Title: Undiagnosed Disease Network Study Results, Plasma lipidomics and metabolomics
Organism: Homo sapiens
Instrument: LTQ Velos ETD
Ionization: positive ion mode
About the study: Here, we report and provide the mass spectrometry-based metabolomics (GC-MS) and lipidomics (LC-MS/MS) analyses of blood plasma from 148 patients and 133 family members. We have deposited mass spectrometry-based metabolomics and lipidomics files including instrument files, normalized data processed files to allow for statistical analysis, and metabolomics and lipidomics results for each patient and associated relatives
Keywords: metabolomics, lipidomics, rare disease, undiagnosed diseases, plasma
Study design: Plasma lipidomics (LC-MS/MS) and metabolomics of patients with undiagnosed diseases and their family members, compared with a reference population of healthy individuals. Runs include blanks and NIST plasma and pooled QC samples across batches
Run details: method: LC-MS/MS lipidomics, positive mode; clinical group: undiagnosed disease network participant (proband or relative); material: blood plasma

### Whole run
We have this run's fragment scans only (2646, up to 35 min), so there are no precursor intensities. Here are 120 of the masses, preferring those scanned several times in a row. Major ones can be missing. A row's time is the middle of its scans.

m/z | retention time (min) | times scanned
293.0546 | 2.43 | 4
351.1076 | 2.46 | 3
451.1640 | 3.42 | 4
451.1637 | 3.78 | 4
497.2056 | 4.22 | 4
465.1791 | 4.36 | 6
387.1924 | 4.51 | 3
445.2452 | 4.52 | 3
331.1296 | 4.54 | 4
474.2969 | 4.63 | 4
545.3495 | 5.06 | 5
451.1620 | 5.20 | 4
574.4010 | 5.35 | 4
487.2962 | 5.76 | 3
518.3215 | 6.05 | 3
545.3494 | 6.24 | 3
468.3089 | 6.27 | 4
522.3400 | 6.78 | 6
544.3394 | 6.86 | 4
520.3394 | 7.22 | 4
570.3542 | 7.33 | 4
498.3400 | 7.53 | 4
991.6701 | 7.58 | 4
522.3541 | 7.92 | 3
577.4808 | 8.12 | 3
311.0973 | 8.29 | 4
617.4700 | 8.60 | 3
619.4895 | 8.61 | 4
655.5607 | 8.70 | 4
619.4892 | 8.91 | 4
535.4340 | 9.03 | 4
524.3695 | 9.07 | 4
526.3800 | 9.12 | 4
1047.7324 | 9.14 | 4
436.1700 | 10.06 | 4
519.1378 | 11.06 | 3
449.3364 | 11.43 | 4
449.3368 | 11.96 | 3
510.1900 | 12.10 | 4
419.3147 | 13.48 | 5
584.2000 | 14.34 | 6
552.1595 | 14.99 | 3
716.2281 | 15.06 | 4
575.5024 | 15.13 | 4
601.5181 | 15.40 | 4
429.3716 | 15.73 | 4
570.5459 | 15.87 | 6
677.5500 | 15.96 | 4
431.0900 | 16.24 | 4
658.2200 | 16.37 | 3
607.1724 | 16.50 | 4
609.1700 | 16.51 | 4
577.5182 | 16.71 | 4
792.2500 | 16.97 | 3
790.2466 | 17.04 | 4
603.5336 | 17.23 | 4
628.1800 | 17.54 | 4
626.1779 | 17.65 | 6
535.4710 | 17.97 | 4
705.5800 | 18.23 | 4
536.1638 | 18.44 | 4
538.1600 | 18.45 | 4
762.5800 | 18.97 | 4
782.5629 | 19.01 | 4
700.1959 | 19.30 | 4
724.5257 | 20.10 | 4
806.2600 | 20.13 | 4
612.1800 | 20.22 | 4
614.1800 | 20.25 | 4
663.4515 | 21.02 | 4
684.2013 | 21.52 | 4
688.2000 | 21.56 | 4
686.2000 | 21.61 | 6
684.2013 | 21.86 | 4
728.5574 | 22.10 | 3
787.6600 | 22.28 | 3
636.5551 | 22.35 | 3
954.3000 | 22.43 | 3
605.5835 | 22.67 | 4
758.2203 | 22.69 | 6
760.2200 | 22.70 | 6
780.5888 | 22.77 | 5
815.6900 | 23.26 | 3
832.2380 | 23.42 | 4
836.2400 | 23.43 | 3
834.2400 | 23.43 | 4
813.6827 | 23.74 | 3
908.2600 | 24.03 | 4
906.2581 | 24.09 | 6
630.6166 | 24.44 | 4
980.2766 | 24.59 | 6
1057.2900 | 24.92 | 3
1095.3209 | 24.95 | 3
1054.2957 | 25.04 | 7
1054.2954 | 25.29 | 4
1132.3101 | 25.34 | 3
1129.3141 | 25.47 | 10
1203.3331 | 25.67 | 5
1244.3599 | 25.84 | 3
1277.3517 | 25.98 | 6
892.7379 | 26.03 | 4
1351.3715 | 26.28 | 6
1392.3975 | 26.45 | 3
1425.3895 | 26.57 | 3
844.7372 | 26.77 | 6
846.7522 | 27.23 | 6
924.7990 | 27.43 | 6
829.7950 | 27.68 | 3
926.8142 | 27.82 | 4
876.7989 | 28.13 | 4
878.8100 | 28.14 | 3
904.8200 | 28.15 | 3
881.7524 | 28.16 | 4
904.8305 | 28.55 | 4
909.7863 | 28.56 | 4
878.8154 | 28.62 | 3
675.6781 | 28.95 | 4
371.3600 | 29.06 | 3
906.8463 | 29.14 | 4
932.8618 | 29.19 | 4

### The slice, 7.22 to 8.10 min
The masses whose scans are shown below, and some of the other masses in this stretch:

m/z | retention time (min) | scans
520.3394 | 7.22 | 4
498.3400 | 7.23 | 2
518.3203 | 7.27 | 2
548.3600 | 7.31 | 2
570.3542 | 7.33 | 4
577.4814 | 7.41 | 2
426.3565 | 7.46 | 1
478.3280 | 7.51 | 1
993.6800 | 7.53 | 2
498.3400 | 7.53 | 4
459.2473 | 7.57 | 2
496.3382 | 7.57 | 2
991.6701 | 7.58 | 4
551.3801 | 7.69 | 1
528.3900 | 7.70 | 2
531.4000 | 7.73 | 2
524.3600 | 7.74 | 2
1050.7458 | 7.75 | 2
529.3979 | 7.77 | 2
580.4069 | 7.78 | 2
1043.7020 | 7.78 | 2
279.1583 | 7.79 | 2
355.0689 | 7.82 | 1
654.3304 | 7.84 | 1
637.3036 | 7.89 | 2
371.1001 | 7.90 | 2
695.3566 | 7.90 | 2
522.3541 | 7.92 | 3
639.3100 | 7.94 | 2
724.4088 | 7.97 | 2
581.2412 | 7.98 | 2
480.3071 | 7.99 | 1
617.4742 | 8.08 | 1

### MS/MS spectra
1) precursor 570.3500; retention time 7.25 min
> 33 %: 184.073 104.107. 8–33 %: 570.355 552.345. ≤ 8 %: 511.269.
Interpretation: Small ions: 104.107 C5H14NO+. Possible markers: 104.107 (choline). Ranked ion formulas (unconfirmed): C30H49N3NaO6+ 0.08. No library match.

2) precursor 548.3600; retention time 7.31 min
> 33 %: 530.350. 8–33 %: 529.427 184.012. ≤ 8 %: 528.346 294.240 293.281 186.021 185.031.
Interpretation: Tentative composition C28H53NO7P+. What was isolated is the M+2 isotope of that ion.

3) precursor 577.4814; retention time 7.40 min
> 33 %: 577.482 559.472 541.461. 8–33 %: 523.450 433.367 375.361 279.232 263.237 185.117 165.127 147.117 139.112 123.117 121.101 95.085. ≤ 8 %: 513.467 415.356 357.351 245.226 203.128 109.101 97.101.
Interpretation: The ion is C36H65O5+. Estimated probability 0.99.
Assigned peaks:
95.085 C7H11+
97.101 C7H13+
109.101 C8H13+
121.101 C9H13+
123.117 C9H15+
139.112 C9H15O+
147.117 C11H15+
165.127 C11H17O+
185.117 C10H17O3+
203.128 C10H19O4+
245.226 C18H29+
263.237 C18H31O+
279.232 C18H31O2+
357.351 C26H45+
375.361 C26H47O+
415.356 C28H47O2+ (loss of C8H18O3)
433.367 C28H49O3+ (loss of C8H16O2)
513.467 C35H61O2+ (loss of CH2O2 + H2O)
523.450 C36H59O2+ (loss of 3 H2O)
541.461 C36H61O3+ (loss of 2 H2O)
559.472 C36H63O4+ (loss of H2O)
577.482 precursor

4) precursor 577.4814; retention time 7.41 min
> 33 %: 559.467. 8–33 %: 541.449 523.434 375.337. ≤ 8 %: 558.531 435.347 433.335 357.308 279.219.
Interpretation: Tentative composition C36H65O5+.

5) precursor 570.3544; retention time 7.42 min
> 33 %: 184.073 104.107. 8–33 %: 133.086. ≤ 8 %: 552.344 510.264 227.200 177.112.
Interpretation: Lipid: LPC 22:5 (C30H52NO7P, [M+H]+).
Assigned peaks:
104.107 C5H14NO+
184.073 C5H15NO4P+
227.200 C14H27O2+
552.344 C30H51NO6P+ (loss of H2O)

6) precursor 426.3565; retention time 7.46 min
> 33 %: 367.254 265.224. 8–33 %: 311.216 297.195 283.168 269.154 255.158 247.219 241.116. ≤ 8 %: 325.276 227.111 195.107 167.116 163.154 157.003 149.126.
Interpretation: Tentative composition C25H48NO4+. A better scan would help confirm this. Much of the strong signal is not assigned to this ion.

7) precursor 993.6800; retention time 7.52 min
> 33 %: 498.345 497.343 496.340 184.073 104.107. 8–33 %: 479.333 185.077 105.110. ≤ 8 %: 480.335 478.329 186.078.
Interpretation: Tentative composition C48H101N2O14P2+. What was isolated is the M+2 isotope of that ion. Estimated probability 0.51.

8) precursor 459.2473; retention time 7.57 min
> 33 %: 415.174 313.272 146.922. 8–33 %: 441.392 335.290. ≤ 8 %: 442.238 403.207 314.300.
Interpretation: Tentative composition C21H41NaO7P+. A better scan would help confirm this.

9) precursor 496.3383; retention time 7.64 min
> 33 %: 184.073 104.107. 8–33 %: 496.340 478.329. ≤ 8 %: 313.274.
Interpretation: [M+H]+ of LPC 16:0, C24H50NO7P (rule-based lipid annotation).
Assigned peaks:
104.107 C5H14NO+
184.073 C5H15NO4P+
478.329 C24H49NO6P+ (loss of H2O)
496.340 precursor

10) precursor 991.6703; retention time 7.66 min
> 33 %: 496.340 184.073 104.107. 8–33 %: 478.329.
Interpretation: Comes out with scan 9, and together they fit one molecule, C24H50NO7P, as [M+H]+ there and [2M+H]+ here. That would make the ion C48H101N2O14P2+.
Assigned peaks:
104.107 C5H14NO+
184.073 C5H15NO4P+
478.329 C24H49NO6P+
496.340 C24H51NO7P+

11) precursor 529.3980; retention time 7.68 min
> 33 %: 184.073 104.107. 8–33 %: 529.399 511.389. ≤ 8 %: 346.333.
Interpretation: Mass differences fit H2O to 511.389. Small ions: 104.107 C5H14NO+. Possible markers: 104.107 (choline). Ranked ion formulas (unconfirmed): C25H58N2O7P+ 0.23. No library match.

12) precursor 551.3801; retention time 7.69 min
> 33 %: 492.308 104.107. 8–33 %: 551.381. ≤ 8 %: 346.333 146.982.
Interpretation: Mass differences fit C3H9N to 492.308. Small ions: 104.107 C5H14NO+. Possible markers: 104.107 (choline). No formula scored well. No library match.

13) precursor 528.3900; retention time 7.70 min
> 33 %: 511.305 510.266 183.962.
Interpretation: Tentative composition C29H54NO7+. A better scan would help confirm this. Much of the strong signal is not assigned to this ion.

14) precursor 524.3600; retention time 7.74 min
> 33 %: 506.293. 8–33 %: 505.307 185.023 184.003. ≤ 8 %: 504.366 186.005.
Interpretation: Tentative composition C26H53NO7P+. What was isolated is the M+2 isotope of that ion.

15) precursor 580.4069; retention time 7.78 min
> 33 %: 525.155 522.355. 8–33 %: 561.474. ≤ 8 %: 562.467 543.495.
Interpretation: Tentative composition C28H59N3O7P+. A better scan would help confirm this. Estimated probability 0.72.
Assigned peaks:
522.355 C26H53NO7P+ (loss of C2H6N2)

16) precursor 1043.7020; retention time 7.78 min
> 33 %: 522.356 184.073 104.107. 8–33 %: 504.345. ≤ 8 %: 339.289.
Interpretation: The ion is C52H105N2O14P2+. Estimated probability 0.99. Likely class: Glycerophospholipids.
Assigned peaks:
104.107 C5H14NO+
184.073 C5H15NO4P+

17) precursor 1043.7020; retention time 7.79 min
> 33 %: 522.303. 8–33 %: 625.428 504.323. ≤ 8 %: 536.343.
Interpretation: The ion is C52H105N2O14P2+. A better scan would help confirm this. Much of the strong signal is not assigned to this ion.

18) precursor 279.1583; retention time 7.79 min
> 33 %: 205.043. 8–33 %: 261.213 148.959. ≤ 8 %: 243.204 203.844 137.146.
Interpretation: The ion is C16H23O4+. A better scan would help confirm this. Much of the strong signal is not assigned to this ion.

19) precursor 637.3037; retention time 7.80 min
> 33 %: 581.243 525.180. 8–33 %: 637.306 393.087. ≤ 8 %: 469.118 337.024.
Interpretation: Tentative composition C33H51O8P2+. Another ion of the same compound would help confirm this. Estimated probability 0.67.
Assigned peaks:
337.024 C11H15O8P2+
393.087 C15H23O8P2+
525.180 C25H35O8P2+ (loss of C8H16)
581.243 C29H43O8P2+ (loss of C4H8)
637.306 precursor

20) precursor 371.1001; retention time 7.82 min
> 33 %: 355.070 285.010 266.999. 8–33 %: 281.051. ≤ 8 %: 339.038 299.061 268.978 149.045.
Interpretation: Likely siloxane background ion. A better scan would help confirm this. Estimated probability 0.93.

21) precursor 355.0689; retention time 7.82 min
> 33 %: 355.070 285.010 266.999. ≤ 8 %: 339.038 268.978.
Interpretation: Likely siloxane background ion. Estimated probability 0.95.

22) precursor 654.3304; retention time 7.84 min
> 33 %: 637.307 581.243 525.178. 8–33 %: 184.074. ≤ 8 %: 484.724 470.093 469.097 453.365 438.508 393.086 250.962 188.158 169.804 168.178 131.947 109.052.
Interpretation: Tentative composition C33H54NO8P2+. Estimated probability 0.58.
Possible structures for C33H50O8P2 [M+NH4]+ (probability):
CC(C)(C)c1ccc(OP2(=O)OCC3(CO2)COP(=O)(Oc2ccc(C(C)(C)C)cc2C(C)(C)C)OC3)c(C(C)(C)C)c1 33%
something else 67%
Assigned peaks:
184.074 C5H15NO4P+
393.086 C15H23O8P2+
525.178 C25H35O8P2+ (loss of C8H19N)
581.243 C29H43O8P2+ (loss of C4H11N)
637.307 C33H51O8P2+ (loss of NH3)

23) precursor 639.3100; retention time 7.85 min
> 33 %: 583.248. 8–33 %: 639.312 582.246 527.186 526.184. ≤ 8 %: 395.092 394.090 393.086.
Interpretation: Mass differences fit C4H8 to 583.248. Ranked ion formulas (unconfirmed): C31H47N2O12+ 0.09. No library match.

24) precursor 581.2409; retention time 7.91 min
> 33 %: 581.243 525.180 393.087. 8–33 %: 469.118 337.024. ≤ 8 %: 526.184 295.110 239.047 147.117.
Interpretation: Mass differences fit C4H8 to 525.180. Small ions: 147.117 C11H15+. Ranked ion formulas (unconfirmed): C23H42NaO15+ 0.28. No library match.

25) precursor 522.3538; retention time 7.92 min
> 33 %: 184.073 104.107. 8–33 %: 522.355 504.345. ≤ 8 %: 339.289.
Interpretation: LPC 18:1, C26H52NO7P, [M+H]+; lysophosphatidylcholine by its class-specific fragments.
Assigned peaks:
104.107 C5H14NO+
184.073 C5H15NO4P+
504.345 C26H51NO6P+ (loss of H2O)
522.355 precursor

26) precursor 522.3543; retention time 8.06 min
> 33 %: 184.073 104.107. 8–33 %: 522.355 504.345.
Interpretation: Lipid: LPC 18:1 (C26H52NO7P, [M+H]+).
Assigned peaks:
104.107 C5H14NO+
184.073 C5H15NO4P+
504.345 C26H51NO6P+ (loss of H2O)
522.355 precursor

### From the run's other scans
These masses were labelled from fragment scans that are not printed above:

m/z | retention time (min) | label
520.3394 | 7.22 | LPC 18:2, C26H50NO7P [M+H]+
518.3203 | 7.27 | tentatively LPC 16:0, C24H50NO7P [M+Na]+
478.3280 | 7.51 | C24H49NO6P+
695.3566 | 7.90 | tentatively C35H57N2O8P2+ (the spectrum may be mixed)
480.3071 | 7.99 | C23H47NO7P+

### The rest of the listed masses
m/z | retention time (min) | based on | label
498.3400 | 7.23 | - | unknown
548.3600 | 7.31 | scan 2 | perhaps an isotope peak of C28H53NO7P+
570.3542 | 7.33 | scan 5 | LPC 22:5, C30H52NO7P [M+H]+
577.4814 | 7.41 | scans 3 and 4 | C36H65O5+
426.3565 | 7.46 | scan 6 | tentatively C25H48NO4+ (the spectrum may be mixed)
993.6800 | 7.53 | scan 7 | perhaps an isotope peak of C48H101N2O14P2+
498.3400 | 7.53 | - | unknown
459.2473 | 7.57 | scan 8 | tentatively C21H41NaO7P+
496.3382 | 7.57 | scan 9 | LPC 16:0, C24H50NO7P [M+H]+
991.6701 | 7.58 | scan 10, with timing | probably [2M+H]+ of the molecule that gives 496.3382 (LPC 16:0)
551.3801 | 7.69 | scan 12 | unknown
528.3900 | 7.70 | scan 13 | tentatively C29H54NO7+ (the spectrum may be mixed)
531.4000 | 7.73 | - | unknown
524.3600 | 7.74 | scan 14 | perhaps an isotope peak of C26H53NO7P+
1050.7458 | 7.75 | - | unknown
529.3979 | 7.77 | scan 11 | unknown
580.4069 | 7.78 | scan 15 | tentatively C28H59N3O7P+
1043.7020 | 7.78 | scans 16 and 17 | C52H105N2O14P2+
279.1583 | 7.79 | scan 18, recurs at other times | probably C16H23O4+ (the spectrum may be mixed) (perhaps background, or a peak's tail)
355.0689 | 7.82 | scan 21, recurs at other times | probably a siloxane background ion (perhaps background, or a peak's tail)
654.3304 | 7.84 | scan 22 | tentatively C33H54NO8P2+
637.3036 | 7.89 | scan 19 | tentatively C33H51O8P2+
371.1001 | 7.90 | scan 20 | probably a siloxane background ion
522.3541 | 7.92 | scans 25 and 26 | LPC 18:1, C26H52NO7P [M+H]+
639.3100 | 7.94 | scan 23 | unknown
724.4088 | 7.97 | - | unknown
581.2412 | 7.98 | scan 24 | unknown
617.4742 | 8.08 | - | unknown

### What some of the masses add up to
- At 7.57 min, 2 masses probably come from one molecule, LPC 16:0 (C24H50NO7P): 496.3382 [M+H]+ and 991.6701 [2M+H]+.